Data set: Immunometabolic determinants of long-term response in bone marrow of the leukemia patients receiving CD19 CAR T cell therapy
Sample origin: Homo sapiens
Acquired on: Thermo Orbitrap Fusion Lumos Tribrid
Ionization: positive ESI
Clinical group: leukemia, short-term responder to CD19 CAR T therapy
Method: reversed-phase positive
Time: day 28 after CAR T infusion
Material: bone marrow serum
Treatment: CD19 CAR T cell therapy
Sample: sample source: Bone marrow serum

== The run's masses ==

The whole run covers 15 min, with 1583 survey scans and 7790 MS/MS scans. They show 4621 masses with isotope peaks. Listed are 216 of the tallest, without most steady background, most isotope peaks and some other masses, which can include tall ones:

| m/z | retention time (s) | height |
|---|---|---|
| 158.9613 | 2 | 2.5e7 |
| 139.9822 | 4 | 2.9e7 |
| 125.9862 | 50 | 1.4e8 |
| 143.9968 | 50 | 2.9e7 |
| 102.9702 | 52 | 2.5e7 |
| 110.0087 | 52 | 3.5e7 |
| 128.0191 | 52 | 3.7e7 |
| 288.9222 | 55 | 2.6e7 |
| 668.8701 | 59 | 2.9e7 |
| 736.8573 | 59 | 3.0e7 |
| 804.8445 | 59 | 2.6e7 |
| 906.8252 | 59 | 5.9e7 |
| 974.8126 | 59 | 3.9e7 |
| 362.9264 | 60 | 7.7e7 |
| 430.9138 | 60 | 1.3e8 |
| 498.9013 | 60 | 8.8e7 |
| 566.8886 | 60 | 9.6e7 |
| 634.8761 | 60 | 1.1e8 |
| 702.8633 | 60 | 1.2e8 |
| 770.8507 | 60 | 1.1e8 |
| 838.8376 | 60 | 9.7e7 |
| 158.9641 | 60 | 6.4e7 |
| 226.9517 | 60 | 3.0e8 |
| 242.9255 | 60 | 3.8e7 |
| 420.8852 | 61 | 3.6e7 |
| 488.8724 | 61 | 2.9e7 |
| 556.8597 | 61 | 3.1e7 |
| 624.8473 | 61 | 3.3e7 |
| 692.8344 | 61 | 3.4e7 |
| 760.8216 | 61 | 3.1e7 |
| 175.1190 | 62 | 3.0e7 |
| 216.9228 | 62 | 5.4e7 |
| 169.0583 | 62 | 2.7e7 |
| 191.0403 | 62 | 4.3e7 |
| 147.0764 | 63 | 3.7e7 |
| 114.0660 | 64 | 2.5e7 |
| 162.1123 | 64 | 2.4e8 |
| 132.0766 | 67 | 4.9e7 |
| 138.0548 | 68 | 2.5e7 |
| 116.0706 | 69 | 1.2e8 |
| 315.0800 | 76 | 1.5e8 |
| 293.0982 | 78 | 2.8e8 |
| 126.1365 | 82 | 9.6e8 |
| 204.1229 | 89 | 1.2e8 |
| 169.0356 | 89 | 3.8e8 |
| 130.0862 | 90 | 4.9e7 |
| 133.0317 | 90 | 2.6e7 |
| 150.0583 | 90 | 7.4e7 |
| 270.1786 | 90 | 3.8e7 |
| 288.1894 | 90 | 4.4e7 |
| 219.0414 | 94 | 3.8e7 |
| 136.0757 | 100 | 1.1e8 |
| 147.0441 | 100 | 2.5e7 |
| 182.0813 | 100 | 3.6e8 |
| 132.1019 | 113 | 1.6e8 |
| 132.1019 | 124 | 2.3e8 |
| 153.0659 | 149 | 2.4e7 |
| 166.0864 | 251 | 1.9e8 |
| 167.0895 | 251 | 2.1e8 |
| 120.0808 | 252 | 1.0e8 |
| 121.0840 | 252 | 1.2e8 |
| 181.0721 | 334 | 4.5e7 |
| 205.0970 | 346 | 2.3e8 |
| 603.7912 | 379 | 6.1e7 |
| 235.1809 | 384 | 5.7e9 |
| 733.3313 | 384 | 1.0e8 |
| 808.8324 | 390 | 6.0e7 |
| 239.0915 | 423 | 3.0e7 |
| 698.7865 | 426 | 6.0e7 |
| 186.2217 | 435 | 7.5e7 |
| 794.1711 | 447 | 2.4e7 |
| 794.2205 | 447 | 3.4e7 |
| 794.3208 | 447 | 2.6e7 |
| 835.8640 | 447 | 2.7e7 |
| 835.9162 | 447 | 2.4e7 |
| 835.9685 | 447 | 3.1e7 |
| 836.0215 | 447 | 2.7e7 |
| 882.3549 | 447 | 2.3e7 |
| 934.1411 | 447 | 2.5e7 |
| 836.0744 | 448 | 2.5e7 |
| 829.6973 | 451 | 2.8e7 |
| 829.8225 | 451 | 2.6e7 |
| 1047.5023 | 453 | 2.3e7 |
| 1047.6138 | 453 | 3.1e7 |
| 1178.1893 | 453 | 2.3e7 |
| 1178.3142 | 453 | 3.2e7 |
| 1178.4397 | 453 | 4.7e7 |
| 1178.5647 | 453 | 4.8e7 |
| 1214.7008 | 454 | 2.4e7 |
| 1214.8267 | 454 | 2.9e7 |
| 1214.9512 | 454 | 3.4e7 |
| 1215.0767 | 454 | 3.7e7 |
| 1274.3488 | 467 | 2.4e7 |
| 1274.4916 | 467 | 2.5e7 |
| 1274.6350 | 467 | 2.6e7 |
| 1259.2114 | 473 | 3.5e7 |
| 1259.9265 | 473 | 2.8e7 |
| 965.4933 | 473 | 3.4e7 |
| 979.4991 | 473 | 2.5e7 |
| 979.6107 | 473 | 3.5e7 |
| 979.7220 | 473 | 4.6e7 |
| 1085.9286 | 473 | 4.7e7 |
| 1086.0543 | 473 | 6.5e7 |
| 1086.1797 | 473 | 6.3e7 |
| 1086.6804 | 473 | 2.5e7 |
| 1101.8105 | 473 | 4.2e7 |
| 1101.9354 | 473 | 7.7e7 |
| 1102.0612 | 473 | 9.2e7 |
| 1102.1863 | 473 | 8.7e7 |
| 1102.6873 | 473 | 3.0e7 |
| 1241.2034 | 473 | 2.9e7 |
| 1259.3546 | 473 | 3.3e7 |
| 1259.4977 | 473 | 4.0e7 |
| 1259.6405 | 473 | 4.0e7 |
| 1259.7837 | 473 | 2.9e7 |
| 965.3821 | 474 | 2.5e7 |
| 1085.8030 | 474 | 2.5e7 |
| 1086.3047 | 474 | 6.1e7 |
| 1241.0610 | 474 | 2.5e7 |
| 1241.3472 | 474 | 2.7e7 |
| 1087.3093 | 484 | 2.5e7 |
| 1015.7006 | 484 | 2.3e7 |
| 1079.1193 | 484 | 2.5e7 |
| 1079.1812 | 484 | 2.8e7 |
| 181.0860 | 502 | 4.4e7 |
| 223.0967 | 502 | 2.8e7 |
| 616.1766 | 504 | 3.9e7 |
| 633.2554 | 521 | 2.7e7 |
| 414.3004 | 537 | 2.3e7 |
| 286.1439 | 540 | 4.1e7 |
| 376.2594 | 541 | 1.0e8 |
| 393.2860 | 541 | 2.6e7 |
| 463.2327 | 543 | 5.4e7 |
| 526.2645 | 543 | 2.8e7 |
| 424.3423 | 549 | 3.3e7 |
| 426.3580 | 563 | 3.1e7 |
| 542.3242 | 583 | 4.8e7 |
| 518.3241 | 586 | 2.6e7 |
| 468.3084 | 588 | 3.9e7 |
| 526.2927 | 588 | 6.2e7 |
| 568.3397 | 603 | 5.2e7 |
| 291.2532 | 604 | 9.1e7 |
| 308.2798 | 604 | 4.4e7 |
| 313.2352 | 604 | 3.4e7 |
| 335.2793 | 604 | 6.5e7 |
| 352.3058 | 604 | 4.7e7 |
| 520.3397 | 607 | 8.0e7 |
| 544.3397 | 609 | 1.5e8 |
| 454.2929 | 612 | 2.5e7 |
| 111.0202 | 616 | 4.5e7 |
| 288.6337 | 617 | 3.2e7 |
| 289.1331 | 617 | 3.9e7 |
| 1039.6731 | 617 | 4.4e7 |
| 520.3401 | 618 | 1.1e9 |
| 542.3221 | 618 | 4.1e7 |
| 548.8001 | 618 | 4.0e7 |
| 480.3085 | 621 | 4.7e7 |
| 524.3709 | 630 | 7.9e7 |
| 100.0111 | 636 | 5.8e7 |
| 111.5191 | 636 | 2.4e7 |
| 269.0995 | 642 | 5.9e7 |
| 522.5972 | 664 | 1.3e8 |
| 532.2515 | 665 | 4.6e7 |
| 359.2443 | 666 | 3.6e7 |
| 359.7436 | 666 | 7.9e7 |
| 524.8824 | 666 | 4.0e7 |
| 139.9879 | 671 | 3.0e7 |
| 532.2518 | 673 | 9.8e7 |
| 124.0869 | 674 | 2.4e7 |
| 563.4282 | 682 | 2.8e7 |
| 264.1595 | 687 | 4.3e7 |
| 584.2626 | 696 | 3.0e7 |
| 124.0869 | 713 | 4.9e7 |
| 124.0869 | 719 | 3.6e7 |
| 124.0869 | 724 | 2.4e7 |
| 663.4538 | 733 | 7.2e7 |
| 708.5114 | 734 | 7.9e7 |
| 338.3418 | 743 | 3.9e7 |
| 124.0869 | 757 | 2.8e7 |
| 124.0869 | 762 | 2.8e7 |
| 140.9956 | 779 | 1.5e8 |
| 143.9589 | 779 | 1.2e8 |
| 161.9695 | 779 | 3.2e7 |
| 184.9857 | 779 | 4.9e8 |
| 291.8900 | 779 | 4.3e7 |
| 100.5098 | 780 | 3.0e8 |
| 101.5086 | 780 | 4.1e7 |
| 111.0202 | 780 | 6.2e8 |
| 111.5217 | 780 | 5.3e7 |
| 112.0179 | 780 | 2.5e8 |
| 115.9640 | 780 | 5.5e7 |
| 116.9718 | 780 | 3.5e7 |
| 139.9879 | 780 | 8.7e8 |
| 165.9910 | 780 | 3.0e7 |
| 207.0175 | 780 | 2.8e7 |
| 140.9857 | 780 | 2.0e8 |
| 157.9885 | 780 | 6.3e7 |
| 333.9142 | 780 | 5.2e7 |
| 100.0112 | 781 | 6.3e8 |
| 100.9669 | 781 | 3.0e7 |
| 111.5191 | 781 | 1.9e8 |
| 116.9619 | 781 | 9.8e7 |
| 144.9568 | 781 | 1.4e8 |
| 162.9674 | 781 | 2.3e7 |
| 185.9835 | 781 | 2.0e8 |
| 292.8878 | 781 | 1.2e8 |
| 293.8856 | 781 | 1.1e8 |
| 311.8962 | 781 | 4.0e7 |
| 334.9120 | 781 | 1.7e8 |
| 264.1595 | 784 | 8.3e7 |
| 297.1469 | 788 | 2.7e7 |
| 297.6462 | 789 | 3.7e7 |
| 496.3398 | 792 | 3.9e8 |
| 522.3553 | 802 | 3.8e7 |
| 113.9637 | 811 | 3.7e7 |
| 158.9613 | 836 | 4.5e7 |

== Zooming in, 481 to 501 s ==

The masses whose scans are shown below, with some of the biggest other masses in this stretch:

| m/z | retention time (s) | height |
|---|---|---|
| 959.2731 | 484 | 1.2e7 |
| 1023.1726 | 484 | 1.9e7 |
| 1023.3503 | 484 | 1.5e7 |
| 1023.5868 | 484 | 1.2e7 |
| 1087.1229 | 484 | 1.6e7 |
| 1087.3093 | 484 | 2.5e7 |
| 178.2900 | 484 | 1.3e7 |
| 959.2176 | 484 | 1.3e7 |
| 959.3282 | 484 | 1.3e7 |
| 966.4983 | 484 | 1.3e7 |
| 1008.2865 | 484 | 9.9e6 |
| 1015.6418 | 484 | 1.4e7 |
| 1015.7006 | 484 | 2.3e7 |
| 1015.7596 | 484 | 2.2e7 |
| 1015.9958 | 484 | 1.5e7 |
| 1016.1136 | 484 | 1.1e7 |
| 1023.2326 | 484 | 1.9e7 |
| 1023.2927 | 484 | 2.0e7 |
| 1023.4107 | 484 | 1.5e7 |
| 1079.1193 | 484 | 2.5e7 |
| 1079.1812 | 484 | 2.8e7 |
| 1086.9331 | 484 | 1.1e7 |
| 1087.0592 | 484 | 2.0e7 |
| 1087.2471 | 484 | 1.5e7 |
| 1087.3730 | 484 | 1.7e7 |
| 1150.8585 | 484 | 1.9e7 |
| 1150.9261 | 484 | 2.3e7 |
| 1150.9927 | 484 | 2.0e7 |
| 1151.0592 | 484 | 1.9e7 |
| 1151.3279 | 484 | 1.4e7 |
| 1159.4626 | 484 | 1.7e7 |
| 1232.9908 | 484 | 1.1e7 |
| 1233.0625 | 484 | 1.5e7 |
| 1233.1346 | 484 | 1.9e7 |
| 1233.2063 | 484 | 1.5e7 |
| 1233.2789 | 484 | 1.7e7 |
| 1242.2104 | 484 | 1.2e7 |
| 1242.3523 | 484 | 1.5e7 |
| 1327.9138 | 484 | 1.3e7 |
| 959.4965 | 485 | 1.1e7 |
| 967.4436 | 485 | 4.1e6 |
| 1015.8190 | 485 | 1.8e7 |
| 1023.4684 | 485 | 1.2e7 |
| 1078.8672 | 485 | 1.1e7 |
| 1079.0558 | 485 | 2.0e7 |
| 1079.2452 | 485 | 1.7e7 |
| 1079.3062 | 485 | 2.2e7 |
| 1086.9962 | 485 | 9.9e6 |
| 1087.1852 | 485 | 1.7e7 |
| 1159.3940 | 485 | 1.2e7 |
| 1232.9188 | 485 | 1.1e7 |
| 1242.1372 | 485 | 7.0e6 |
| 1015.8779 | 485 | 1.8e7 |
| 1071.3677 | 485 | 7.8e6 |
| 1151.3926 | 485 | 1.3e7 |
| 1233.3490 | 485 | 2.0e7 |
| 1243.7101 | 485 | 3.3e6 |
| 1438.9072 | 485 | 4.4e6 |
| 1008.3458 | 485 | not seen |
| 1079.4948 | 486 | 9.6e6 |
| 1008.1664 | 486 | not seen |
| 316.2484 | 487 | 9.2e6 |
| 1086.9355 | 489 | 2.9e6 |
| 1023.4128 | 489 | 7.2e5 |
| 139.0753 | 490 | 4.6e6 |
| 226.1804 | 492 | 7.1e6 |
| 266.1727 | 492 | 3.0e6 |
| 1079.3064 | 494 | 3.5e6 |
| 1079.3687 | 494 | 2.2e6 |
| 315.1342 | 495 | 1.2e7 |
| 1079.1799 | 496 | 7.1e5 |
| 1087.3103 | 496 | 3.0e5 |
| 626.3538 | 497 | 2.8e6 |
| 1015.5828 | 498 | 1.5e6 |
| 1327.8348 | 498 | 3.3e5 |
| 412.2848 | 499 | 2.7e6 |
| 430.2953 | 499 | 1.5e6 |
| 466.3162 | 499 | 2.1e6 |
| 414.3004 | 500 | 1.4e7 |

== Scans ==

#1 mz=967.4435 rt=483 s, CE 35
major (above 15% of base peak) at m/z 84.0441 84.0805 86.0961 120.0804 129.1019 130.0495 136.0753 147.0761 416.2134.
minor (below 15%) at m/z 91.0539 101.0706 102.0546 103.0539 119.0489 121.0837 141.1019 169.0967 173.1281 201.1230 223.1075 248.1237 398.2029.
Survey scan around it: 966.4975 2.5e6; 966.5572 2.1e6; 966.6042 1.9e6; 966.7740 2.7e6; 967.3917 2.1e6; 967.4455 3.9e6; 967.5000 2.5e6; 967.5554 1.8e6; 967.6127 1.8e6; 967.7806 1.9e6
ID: Low-mass fragments fit 173.1281 C8H17N2O2+, 169.0967 C8H13N2O2+, 147.0761 C5H11N2O3+, 141.1019 C7H13N2O+, 136.0753 C8H10NO+, 130.0495 C5H8NO3+, 129.1019 C6H13N2O+, 120.0804 C8H10N+, 103.0539 C8H7+, 102.0546 C4H8NO2+, 101.0706 C4H9N2O+, 91.0539 C7H7+, 86.0961 C5H12N+, 84.0805 C5H10N+, 84.0441 C4H6NO+. The spectrum may be mixed.

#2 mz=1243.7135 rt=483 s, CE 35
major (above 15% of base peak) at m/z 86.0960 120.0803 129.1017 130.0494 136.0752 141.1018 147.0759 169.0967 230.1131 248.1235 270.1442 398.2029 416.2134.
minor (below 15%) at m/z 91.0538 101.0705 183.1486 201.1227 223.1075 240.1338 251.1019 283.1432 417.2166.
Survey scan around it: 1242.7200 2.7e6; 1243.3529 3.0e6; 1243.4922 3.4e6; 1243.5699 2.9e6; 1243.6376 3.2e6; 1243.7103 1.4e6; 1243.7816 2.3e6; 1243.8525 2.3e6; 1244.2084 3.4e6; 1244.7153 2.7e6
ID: Low-mass fragments fit 169.0967 C8H13N2O2+, 147.0759 C5H11N2O3+, 141.1018 C7H13N2O+, 136.0752 C8H10NO+, 130.0494 C5H8NO3+, 129.1017 C6H13N2O+, 120.0803 C8H10N+, 101.0705 C4H9N2O+, 91.0538 C7H7+, 86.0960 C5H12N+. The spectrum may be mixed.

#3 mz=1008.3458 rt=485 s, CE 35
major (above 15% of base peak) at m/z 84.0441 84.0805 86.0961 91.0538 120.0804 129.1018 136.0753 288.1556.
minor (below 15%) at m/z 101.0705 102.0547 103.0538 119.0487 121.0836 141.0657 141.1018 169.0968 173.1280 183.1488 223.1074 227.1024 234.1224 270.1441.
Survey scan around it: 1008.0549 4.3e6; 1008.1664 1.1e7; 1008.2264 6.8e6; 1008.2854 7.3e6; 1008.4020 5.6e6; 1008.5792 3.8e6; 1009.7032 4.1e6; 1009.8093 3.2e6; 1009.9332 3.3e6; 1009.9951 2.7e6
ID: Low-mass fragments fit 173.1280 C8H17N2O2+, 169.0968 C8H13N2O2+, 141.1018 C7H13N2O+, 141.0657 C6H9N2O2+, 136.0753 C8H10NO+, 129.1018 C6H13N2O+, 120.0804 C8H10N+, 103.0538 C8H7+, 102.0547 C4H8NO2+, 101.0705 C4H9N2O+, 91.0538 C7H7+, 86.0961 C5H12N+, 84.0805 C5H10N+, 84.0441 C4H6NO+.

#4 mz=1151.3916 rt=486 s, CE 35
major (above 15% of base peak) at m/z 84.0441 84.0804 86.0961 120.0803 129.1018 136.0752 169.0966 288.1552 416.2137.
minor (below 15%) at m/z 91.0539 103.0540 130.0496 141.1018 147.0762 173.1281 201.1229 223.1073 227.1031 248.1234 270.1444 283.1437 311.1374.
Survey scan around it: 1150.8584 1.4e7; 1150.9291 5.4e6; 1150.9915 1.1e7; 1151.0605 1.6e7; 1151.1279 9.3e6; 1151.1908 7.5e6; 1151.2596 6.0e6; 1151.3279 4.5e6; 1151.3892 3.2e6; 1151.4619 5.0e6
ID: Low-mass fragments fit 173.1281 C8H17N2O2+, 169.0966 C8H13N2O2+, 147.0762 C5H11N2O3+, 141.1018 C7H13N2O+, 136.0752 C8H10NO+, 130.0496 C5H8NO3+, 129.1018 C6H13N2O+, 120.0803 C8H10N+, 103.0540 C8H7+, 91.0539 C7H7+, 86.0961 C5H12N+, 84.0804 C5H10N+, 84.0441 C4H6NO+. The spectrum may be mixed.

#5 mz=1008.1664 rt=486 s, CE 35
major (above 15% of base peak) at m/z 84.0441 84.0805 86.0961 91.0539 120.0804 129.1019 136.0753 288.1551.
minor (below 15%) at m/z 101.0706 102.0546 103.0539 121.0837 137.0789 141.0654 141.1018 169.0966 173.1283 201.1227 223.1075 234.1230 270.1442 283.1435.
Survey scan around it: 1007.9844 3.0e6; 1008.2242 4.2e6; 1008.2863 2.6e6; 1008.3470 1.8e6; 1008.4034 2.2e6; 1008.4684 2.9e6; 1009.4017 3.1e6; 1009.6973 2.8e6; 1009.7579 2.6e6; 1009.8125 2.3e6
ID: Low-mass fragments fit 173.1283 C8H17N2O2+, 169.0966 C8H13N2O2+, 141.1018 C7H13N2O+, 141.0654 C6H9N2O2+, 136.0753 C8H10NO+, 129.1019 C6H13N2O+, 120.0804 C8H10N+, 103.0539 C8H7+, 102.0546 C4H8NO2+, 101.0706 C4H9N2O+, 91.0539 C7H7+, 86.0961 C5H12N+, 84.0805 C5H10N+, 84.0441 C4H6NO+.

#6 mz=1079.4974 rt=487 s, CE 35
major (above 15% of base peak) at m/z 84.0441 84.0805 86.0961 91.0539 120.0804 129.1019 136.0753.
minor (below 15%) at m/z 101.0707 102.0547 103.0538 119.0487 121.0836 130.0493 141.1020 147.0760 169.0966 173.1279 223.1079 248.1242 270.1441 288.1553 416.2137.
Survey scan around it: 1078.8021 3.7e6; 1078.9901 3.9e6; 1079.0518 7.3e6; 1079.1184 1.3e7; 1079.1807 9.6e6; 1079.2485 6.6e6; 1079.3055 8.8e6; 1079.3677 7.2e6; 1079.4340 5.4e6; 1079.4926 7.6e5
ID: Low-mass fragments fit 173.1279 C8H17N2O2+, 169.0966 C8H13N2O2+, 147.0760 C5H11N2O3+, 141.1020 C7H13N2O+, 136.0753 C8H10NO+, 130.0493 C5H8NO3+, 129.1019 C6H13N2O+, 120.0804 C8H10N+, 103.0538 C8H7+, 102.0547 C4H8NO2+, 101.0707 C4H9N2O+, 91.0539 C7H7+, 86.0961 C5H12N+, 84.0805 C5H10N+, 84.0441 C4H6NO+. The spectrum may be mixed.

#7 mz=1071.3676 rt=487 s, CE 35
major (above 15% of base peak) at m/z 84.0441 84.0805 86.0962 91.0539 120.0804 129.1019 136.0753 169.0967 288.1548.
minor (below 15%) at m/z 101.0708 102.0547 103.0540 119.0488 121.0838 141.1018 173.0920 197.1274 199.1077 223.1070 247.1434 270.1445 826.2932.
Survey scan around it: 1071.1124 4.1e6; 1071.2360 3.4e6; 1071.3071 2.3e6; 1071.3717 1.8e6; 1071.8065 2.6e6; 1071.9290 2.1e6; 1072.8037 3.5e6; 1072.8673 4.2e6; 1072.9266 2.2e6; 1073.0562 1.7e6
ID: Low-mass fragments fit 173.0920 C7H13N2O3+, 169.0967 C8H13N2O2+, 141.1018 C7H13N2O+, 136.0753 C8H10NO+, 129.1019 C6H13N2O+, 120.0804 C8H10N+, 103.0540 C8H7+, 102.0547 C4H8NO2+, 101.0708 C4H9N2O+, 91.0539 C7H7+, 86.0962 C5H12N+, 84.0805 C5H10N+, 84.0441 C4H6NO+. The spectrum may be mixed.

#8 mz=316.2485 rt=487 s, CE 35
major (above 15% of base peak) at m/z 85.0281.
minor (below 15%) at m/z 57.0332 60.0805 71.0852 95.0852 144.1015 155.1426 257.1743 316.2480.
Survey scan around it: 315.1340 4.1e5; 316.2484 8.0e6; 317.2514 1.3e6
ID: [M+H]+ of CAR 10:0, C17H33NO4; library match, given at the level the spectrum supports. Class: acylcarnitine.
Peak assignments: m/z 57.0332 C3H5O+; m/z 60.0805 C3H10N+; m/z 71.0852 C5H11+; m/z 85.0281 C4H5O2+; m/z 95.0852 C7H11+; m/z 144.1015 C7H14NO2+ loss of C10H20O2; m/z 316.2480 C17H34NO4+ precursor

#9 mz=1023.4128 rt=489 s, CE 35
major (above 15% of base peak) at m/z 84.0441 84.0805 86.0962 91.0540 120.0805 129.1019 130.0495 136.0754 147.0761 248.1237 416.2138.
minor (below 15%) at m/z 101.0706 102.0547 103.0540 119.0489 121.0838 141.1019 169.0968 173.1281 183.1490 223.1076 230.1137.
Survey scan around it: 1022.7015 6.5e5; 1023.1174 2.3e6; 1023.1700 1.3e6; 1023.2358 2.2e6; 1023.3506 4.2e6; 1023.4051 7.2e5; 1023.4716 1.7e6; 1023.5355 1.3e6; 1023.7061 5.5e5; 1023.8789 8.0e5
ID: Low-mass fragments fit 173.1281 C8H17N2O2+, 169.0968 C8H13N2O2+, 147.0761 C5H11N2O3+, 141.1019 C7H13N2O+, 136.0754 C8H10NO+, 130.0495 C5H8NO3+, 129.1019 C6H13N2O+, 120.0805 C8H10N+, 103.0540 C8H7+, 102.0547 C4H8NO2+, 101.0706 C4H9N2O+, 91.0540 C7H7+, 86.0962 C5H12N+, 84.0805 C5H10N+, 84.0441 C4H6NO+. The spectrum may be mixed.

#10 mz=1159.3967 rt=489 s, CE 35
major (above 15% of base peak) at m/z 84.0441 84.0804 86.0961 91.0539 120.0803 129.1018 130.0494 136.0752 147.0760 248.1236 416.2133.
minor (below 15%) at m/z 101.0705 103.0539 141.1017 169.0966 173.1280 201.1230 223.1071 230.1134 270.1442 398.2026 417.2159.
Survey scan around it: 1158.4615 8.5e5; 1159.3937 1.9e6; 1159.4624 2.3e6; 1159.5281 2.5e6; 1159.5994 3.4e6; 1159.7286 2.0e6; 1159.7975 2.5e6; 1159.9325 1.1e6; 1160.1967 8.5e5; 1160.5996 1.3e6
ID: Likely multiply charged ion. This ion alone may not settle the call. The spectrum may be mixed.

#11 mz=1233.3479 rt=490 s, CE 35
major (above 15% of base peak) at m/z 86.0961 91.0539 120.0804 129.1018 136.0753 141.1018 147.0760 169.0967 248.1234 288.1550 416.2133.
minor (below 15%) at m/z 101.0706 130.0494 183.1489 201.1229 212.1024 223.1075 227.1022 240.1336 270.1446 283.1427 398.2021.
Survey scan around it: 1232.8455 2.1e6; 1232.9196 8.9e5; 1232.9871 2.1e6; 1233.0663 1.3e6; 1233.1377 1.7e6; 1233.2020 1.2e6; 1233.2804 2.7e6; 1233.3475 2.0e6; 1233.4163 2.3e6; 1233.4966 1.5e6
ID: Low-mass fragments fit 169.0967 C8H13N2O2+, 147.0760 C5H11N2O3+, 141.1018 C7H13N2O+, 136.0753 C8H10NO+, 130.0494 C5H8NO3+, 129.1018 C6H13N2O+, 120.0804 C8H10N+, 101.0706 C4H9N2O+, 91.0539 C7H7+, 86.0961 C5H12N+. The spectrum may be mixed.

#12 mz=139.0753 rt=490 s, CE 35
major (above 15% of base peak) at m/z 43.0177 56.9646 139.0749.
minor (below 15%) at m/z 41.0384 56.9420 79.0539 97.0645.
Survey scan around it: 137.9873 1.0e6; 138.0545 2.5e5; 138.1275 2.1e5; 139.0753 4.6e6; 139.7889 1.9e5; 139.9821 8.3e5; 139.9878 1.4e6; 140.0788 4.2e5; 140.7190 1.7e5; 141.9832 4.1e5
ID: Ion C8H11O2+, likely [M+H]+ of C8H10O2; structure open.
Chance of each structure for C8H10O2 [M+H]+: 3-Acetyl-2,5-dimethylfuran, CC(=O)c1cc(C)oc1C (36%); 2-Acetyl-3,5-dimethylfuran, CC(=O)c1oc(C)cc1C (4%); 1-(4-methylfuran-2-yl)propan-2-one, CC(=O)Cc1cc(C)co1 (3%); none of these (57%)
Peak assignments: m/z 43.0177 C2H3O+ loss of C6H8O; m/z 97.0645 C6H9O+ loss of C2H2O; m/z 139.0749 C8H11O2+ precursor

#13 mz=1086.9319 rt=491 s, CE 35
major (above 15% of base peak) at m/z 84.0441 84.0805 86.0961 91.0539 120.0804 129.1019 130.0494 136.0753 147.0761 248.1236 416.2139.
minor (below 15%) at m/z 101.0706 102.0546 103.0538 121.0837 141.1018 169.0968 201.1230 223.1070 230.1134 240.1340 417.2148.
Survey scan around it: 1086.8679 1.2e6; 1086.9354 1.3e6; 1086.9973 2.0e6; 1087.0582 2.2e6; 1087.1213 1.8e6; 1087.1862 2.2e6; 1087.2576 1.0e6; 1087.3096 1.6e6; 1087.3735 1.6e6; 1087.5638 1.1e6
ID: Low-mass fragments fit 169.0968 C8H13N2O2+, 147.0761 C5H11N2O3+, 141.1018 C7H13N2O+, 136.0753 C8H10NO+, 130.0494 C5H8NO3+, 129.1019 C6H13N2O+, 120.0804 C8H10N+, 103.0538 C8H7+, 102.0546 C4H8NO2+, 101.0706 C4H9N2O+, 91.0539 C7H7+, 86.0961 C5H12N+, 84.0805 C5H10N+, 84.0441 C4H6NO+. The spectrum may be mixed.

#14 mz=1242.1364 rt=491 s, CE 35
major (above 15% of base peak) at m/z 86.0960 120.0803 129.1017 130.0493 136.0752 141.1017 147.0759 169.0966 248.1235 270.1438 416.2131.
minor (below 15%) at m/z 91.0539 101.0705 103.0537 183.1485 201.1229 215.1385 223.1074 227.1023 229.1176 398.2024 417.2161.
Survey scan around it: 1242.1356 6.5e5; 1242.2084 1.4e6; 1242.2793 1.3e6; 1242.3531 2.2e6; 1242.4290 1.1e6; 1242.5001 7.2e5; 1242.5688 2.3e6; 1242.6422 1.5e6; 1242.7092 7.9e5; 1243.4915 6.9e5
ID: Low-mass fragments fit 169.0966 C8H13N2O2+, 147.0759 C5H11N2O3+, 141.1017 C7H13N2O+, 136.0752 C8H10NO+, 130.0493 C5H8NO3+, 129.1017 C6H13N2O+, 120.0803 C8H10N+, 103.0537 C8H7+, 101.0705 C4H9N2O+, 91.0539 C7H7+, 86.0960 C5H12N+. The spectrum may be mixed.

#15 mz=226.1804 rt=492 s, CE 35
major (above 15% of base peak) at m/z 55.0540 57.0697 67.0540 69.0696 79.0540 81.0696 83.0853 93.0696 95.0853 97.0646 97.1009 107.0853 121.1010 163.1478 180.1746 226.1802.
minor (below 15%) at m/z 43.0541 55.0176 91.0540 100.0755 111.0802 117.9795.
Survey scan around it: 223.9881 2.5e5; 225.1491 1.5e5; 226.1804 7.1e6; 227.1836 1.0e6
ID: Composition C13H24NO2+; not identified further.
Peak assignments: m/z 43.0541 C3H7+ loss of C10H17NO2; m/z 55.0176 C3H3O+ loss of C10H21NO; m/z 55.0540 C4H7+ loss of C9H17NO2; m/z 57.0697 C4H9+ loss of C9H15NO2; m/z 67.0540 C5H7+ loss of C8H17NO2; m/z 69.0696 C5H9+ loss of C8H15NO2; m/z 79.0540 C6H7+ loss of C7H17NO2; m/z 81.0696 C6H9+ loss of C7H15NO2; m/z 83.0853 C6H11+ loss of C7H13NO2; m/z 91.0540 C7H7+; m/z 93.0696 C7H9+ loss of C6H15NO2; m/z 95.0853 C7H11+ loss of C6H13NO2; m/z 97.0646 C6H9O+ loss of C7H15NO; m/z 97.1009 C7H13+ loss of C6H11NO2; m/z 100.0755 C5H10NO+ loss of C8H14O; m/z 107.0853 C8H11+ loss of C5H13NO2; m/z 111.0802 C7H11O+ loss of C6H13NO; m/z 121.1010 C9H13+ loss of C4H11NO2; m/z 163.1478 C12H19+ loss of CH5NO2; m/z 180.1746 C12H22N+ loss of CH2O2; m/z 226.1802 C13H24NO2+ precursor

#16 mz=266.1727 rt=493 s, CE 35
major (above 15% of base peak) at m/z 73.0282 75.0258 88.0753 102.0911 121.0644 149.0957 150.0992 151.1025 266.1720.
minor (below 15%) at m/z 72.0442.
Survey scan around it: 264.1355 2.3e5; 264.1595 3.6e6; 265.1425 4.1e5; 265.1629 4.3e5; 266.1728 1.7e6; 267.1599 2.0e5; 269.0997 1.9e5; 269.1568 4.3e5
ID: Ion C13H25NNaO3+, likely [M+Na]+ of C13H25NO3; structure open. This ion alone may not settle the call.
Peak assignments: m/z 72.0442 C3H6NO+ loss of C10H19NaO2; m/z 73.0282 C3H5O2+ loss of C10H20NNaO; m/z 88.0753 C4H10NO+ loss of C9H15NaO2; m/z 102.0911 C5H12NO+ loss of C8H13NaO2; m/z 121.0644 C8H9O+; m/z 149.0957 C10H13O+; m/z 266.1720 C13H25NNaO3+ precursor

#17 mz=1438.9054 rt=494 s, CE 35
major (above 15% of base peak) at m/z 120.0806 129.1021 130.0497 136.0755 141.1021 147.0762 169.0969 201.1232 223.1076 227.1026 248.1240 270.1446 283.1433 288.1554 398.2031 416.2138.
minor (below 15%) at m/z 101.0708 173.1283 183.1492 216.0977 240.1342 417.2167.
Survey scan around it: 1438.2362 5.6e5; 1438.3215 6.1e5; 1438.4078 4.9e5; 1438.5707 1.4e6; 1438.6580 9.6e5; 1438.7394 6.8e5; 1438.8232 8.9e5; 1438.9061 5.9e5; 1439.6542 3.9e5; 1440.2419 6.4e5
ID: Low-mass fragments fit 173.1283 C8H17N2O2+, 169.0969 C8H13N2O2+, 147.0762 C5H11N2O3+, 141.1021 C7H13N2O+, 136.0755 C8H10NO+, 130.0497 C5H8NO3+, 129.1021 C6H13N2O+, 120.0806 C8H10N+, 101.0708 C4H9N2O+. The spectrum may be mixed.

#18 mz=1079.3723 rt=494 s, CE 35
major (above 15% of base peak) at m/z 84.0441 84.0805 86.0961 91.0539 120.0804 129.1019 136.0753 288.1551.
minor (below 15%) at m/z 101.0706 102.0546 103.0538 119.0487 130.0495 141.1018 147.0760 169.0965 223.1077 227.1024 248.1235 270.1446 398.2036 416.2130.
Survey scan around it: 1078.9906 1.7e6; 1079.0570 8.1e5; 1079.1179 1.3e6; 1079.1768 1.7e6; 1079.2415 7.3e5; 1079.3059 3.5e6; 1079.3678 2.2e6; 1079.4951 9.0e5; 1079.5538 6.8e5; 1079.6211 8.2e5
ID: Low-mass fragments fit 169.0965 C8H13N2O2+, 147.0760 C5H11N2O3+, 141.1018 C7H13N2O+, 136.0753 C8H10NO+, 130.0495 C5H8NO3+, 129.1019 C6H13N2O+, 120.0804 C8H10N+, 103.0538 C8H7+, 102.0546 C4H8NO2+, 101.0706 C4H9N2O+, 91.0539 C7H7+, 86.0961 C5H12N+, 84.0805 C5H10N+, 84.0441 C4H6NO+. The spectrum may be mixed.

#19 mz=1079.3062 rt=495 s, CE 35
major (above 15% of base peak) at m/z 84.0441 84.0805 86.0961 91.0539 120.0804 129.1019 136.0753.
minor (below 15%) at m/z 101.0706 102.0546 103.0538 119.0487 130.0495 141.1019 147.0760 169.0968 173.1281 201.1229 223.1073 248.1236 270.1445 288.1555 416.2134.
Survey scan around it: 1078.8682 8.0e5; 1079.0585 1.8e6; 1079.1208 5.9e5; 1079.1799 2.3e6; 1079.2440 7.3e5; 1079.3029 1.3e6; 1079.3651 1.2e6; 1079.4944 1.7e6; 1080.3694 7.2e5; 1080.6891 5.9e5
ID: Low-mass fragments fit 173.1281 C8H17N2O2+, 169.0968 C8H13N2O2+, 147.0760 C5H11N2O3+, 141.1019 C7H13N2O+, 136.0753 C8H10NO+, 130.0495 C5H8NO3+, 129.1019 C6H13N2O+, 120.0804 C8H10N+, 103.0538 C8H7+, 102.0546 C4H8NO2+, 101.0706 C4H9N2O+, 91.0539 C7H7+, 86.0961 C5H12N+, 84.0805 C5H10N+, 84.0441 C4H6NO+. The spectrum may be mixed.

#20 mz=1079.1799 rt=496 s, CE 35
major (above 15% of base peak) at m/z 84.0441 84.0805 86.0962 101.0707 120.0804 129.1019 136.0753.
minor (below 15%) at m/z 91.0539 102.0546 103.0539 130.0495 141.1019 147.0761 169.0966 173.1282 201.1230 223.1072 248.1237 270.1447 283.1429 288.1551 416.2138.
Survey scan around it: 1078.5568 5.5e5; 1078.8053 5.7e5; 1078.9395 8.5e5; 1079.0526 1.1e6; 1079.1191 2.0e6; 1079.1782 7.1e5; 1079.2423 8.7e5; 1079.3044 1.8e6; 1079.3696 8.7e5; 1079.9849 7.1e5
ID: Low-mass fragments fit 173.1282 C8H17N2O2+, 169.0966 C8H13N2O2+, 147.0761 C5H11N2O3+, 141.1019 C7H13N2O+, 136.0753 C8H10NO+, 130.0495 C5H8NO3+, 129.1019 C6H13N2O+, 120.0804 C8H10N+, 103.0539 C8H7+, 102.0546 C4H8NO2+, 101.0707 C4H9N2O+, 91.0539 C7H7+, 86.0962 C5H12N+, 84.0805 C5H10N+, 84.0441 C4H6NO+. The spectrum may be mixed.

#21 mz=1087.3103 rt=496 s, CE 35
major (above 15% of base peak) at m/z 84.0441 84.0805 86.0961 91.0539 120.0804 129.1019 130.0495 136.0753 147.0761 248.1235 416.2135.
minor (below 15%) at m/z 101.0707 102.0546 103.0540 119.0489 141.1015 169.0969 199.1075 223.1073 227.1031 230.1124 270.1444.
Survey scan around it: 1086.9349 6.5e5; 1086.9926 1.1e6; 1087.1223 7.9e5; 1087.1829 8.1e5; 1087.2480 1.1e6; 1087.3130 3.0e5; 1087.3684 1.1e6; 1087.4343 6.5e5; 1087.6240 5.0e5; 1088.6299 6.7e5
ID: Low-mass fragments fit 169.0969 C8H13N2O2+, 147.0761 C5H11N2O3+, 141.1015 C7H13N2O+, 136.0753 C8H10NO+, 130.0495 C5H8NO3+, 129.1019 C6H13N2O+, 120.0804 C8H10N+, 103.0540 C8H7+, 102.0546 C4H8NO2+, 101.0707 C4H9N2O+, 91.0539 C7H7+, 86.0961 C5H12N+, 84.0805 C5H10N+, 84.0441 C4H6NO+. The spectrum may be mixed.

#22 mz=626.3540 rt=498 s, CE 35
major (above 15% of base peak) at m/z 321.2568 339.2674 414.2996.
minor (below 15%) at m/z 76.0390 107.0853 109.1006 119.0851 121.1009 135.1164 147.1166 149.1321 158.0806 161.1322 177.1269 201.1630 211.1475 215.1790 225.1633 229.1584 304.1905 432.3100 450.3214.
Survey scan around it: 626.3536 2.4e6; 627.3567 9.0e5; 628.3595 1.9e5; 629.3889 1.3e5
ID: Ion C32H52NO11+, likely [M+H]+ of C32H51NO11; structure open. Likely class: Steroids and steroid derivatives.
Chance of each structure for C32H51NO11 [M+H]+: Glycochenodeoxycholic acid 3-glucuronide, CC(CCC(=O)NCC(=O)O)C1CCC2C3C(O)CC4CC(OC5OC(C(=O)O)C(O)C(O)C5O)CCC4(C)C3CCC12C (17%); CC(CCC(=O)NCC(=O)O)C1CCC2C3CCC4CC(OC5OC(C(=O)O)C(O)C(O)C5O)CCC4(C)C3CC(O)C12C (in silico) (12%); none of these (71%)
Peak assignments: m/z 76.0390 C2H6NO2+; m/z 109.1006 C8H13+; m/z 119.0851 C9H11+; m/z 135.1164 C10H15+; m/z 147.1166 C11H15+; m/z 149.1321 C11H17+; m/z 158.0806 C7H12NO3+; m/z 161.1322 C12H17+; m/z 201.1630 C15H21+; m/z 211.1475 C16H19+; m/z 215.1790 C16H23+; m/z 229.1584 C16H21O+; m/z 321.2568 C24H33+; m/z 339.2674 C24H35O+; m/z 414.2996 C26H40NO3+; m/z 432.3100 C26H42NO4+ loss of C6H10O7; m/z 450.3214 C26H44NO5+ loss of C6H8O6

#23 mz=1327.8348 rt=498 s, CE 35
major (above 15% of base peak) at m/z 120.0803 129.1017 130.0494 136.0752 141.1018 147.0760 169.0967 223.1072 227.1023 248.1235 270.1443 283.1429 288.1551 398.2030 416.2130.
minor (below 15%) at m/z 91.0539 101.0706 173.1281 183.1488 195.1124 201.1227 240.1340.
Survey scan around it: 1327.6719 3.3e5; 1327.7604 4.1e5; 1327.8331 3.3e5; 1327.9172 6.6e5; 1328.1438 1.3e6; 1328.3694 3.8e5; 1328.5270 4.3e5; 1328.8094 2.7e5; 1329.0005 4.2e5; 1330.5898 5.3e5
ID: Low-mass fragments fit 173.1281 C8H17N2O2+, 169.0967 C8H13N2O2+, 147.0760 C5H11N2O3+, 141.1018 C7H13N2O+, 136.0752 C8H10NO+, 130.0494 C5H8NO3+, 129.1017 C6H13N2O+, 120.0803 C8H10N+, 101.0706 C4H9N2O+, 91.0539 C7H7+. The spectrum may be mixed.

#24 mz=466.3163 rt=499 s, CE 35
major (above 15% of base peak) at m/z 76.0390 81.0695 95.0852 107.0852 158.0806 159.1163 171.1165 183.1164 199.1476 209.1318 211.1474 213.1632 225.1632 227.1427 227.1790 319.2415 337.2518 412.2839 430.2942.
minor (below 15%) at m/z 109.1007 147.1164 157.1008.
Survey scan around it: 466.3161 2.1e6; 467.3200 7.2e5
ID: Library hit: glycocholic acid; C26H43NO6; [M+H]+; CC(CCC(=O)NCC(=O)O)C1CCC2C3C(O)CC4CC(O)CCC4(C)C3CC(O)C12C. Class: Lipids and lipid-like molecules > Steroids and steroid derivatives.
Peak assignments: m/z 76.0390 C2H6NO2+; m/z 81.0695 C6H9+; m/z 95.0852 C7H11+; m/z 107.0852 C8H11+; m/z 109.1007 C8H13+; m/z 147.1164 C11H15+; m/z 157.1008 C12H13+; m/z 158.0806 C7H12NO3+; m/z 159.1163 C12H15+; m/z 171.1165 C13H15+; m/z 183.1164 C14H15+; m/z 199.1476 C15H19+; m/z 209.1318 C16H17+; m/z 211.1474 C16H19+; m/z 213.1632 C16H21+; m/z 225.1632 C17H21+; m/z 227.1427 C16H19O+; m/z 227.1790 C17H23+; m/z 319.2415 C24H31+; m/z 337.2518 C24H33O+; m/z 412.2839 C26H38NO3+ loss of 3 H2O; m/z 430.2942 C26H40NO4+ loss of 2 H2O

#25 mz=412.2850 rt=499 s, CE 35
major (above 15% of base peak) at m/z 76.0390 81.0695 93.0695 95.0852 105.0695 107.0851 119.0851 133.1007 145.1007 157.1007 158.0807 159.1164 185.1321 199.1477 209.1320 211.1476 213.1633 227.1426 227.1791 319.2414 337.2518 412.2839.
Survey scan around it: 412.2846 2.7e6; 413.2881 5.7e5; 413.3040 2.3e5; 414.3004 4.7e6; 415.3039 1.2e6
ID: Elutes with scan 24, which has this ion among its fragments, so it may be a piece broken off in the ion source. From this scan alone: Composition C26H38NO3+; not identified further. Likely class: Steroids and steroid derivatives.
Peak assignments: m/z 76.0390 C2H6NO2+; m/z 81.0695 C6H9+; m/z 93.0695 C7H9+; m/z 95.0852 C7H11+; m/z 105.0695 C8H9+; m/z 107.0851 C8H11+; m/z 119.0851 C9H11+; m/z 133.1007 C10H13+; m/z 145.1007 C11H13+; m/z 157.1007 C12H13+; m/z 158.0807 C7H12NO3+; m/z 159.1164 C12H15+; m/z 185.1321 C14H17+; m/z 199.1477 C15H19+; m/z 209.1320 C16H17+; m/z 211.1476 C16H19+; m/z 213.1633 C16H21+ loss of C10H17NO3; m/z 227.1426 C16H19O+ loss of C10H19NO2; m/z 227.1791 C17H23+ loss of C9H15NO3; m/z 319.2414 C24H31+ loss of C2H7NO3; m/z 337.2518 C24H33O+ loss of C2H5NO2; m/z 412.2839 C26H38NO3+ precursor

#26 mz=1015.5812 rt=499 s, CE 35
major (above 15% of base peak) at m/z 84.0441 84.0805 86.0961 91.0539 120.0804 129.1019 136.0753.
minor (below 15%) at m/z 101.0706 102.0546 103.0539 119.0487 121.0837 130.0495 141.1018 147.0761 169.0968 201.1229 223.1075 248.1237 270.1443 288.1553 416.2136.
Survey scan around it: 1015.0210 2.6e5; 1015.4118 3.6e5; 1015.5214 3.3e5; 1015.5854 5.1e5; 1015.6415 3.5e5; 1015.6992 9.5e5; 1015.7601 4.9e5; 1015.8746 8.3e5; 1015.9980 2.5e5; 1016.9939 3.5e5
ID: Low-mass fragments fit 169.0968 C8H13N2O2+, 147.0761 C5H11N2O3+, 141.1018 C7H13N2O+, 136.0753 C8H10NO+, 130.0495 C5H8NO3+, 129.1019 C6H13N2O+, 120.0804 C8H10N+, 103.0539 C8H7+, 102.0546 C4H8NO2+, 101.0706 C4H9N2O+, 91.0539 C7H7+, 86.0961 C5H12N+, 84.0805 C5H10N+, 84.0441 C4H6NO+. The spectrum may be mixed.

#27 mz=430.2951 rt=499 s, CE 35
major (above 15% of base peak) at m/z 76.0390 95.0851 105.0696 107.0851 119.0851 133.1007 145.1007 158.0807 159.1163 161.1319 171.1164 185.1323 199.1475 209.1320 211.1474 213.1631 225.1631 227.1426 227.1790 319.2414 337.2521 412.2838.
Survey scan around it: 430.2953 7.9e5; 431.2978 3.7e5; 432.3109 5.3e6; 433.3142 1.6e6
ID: Appears at about the same time as scan 24, and the two masses fit one molecule, C26H43NO6, as [M+H]+ there and [M+H-2H2O]+ here. So this ion is probably C26H40NO4+.
Peak assignments: m/z 76.0390 C2H6NO2+; m/z 95.0851 C7H11+; m/z 105.0696 C8H9+; m/z 107.0851 C8H11+; m/z 119.0851 C9H11+; m/z 133.1007 C10H13+; m/z 145.1007 C11H13+; m/z 158.0807 C7H12NO3+; m/z 159.1163 C12H15+; m/z 161.1319 C12H17+; m/z 171.1164 C13H15+; m/z 185.1323 C14H17+; m/z 199.1475 C15H19+; m/z 209.1320 C16H17+; m/z 211.1474 C16H19+; m/z 213.1631 C16H21+; m/z 225.1631 C17H21+; m/z 227.1426 C16H19O+; m/z 227.1790 C17H23+; m/z 319.2414 C24H31+; m/z 337.2521 C24H33O+ loss of C2H7NO3; m/z 412.2838 C26H38NO3+ loss of H2O

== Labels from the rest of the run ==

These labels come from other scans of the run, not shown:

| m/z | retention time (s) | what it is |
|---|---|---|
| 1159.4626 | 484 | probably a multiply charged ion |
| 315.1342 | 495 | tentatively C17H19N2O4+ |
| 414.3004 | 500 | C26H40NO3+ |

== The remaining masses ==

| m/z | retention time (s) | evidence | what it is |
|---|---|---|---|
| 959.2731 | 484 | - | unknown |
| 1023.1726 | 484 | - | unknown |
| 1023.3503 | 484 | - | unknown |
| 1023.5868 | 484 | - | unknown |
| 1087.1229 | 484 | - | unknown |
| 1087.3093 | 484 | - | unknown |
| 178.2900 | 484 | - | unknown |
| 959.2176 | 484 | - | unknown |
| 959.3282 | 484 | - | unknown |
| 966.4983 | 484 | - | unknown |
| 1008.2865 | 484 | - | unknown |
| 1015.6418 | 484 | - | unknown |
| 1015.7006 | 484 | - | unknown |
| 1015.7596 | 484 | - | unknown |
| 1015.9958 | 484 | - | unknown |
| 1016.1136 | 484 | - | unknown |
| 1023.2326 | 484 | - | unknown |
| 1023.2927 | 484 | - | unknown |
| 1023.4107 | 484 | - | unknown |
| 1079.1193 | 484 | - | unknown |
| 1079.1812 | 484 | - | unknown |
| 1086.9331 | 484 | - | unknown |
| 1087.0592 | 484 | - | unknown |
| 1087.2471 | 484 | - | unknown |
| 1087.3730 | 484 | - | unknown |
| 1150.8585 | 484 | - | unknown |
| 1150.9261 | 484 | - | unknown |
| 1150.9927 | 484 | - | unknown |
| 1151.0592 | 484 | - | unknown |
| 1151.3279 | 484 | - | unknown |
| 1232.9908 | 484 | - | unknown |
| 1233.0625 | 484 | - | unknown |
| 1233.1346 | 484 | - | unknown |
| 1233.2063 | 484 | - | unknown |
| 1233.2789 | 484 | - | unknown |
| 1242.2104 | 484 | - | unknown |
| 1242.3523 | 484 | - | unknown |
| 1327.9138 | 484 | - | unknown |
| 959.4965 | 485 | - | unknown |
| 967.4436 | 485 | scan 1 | unknown |
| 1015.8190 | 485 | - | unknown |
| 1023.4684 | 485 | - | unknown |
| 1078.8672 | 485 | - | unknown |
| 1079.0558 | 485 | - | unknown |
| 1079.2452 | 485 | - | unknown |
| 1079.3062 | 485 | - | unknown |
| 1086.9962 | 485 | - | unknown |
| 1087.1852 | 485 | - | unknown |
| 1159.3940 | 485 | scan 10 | probably a multiply charged ion |
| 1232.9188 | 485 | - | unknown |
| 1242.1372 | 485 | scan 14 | unknown |
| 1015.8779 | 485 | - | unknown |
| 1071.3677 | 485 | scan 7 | unknown |
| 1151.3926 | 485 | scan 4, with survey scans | probably an isotope peak of 1151.0592 |
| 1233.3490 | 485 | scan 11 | unknown |
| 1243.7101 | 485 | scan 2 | unknown |
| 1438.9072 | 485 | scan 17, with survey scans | probably an isotope peak of 1438.4038 |
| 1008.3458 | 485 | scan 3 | unknown |
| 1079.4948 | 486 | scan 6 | unknown |
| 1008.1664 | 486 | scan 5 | unknown |
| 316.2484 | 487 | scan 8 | putatively CAR 10:0, C17H33NO4 [M+H]+ |
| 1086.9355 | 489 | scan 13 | unknown |
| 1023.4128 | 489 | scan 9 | unknown |
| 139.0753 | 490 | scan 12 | probably C8H10O2 [M+H]+ |
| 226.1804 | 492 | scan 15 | C13H24NO2+ |
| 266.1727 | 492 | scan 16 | probably C13H25NO3 [M+Na]+ |
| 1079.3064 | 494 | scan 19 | unknown |
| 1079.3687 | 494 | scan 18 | unknown |
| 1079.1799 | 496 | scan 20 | unknown |
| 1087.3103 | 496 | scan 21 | unknown |
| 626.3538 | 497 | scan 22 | probably C32H51NO11 [M+H]+ |
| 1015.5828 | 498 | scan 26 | unknown |
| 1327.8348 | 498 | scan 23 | unknown |
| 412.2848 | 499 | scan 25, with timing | C26H38NO3+, probably an in-source fragment of the molecule that gives 466.3162 (putatively glycocholic acid) |
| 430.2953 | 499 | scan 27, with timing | probably [M+H-2H2O]+ of the molecule that gives 466.3162 (putatively glycocholic acid) |
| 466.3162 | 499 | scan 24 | putatively glycocholic acid, C26H43NO6 [M+H]+ |

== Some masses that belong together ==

- At 499 s, 3 masses probably come from one molecule, putatively glycocholic acid (C26H43NO6): 466.3162 [M+H]+, 430.2953 [M+H-2H2O]+ and 412.2848 fragment.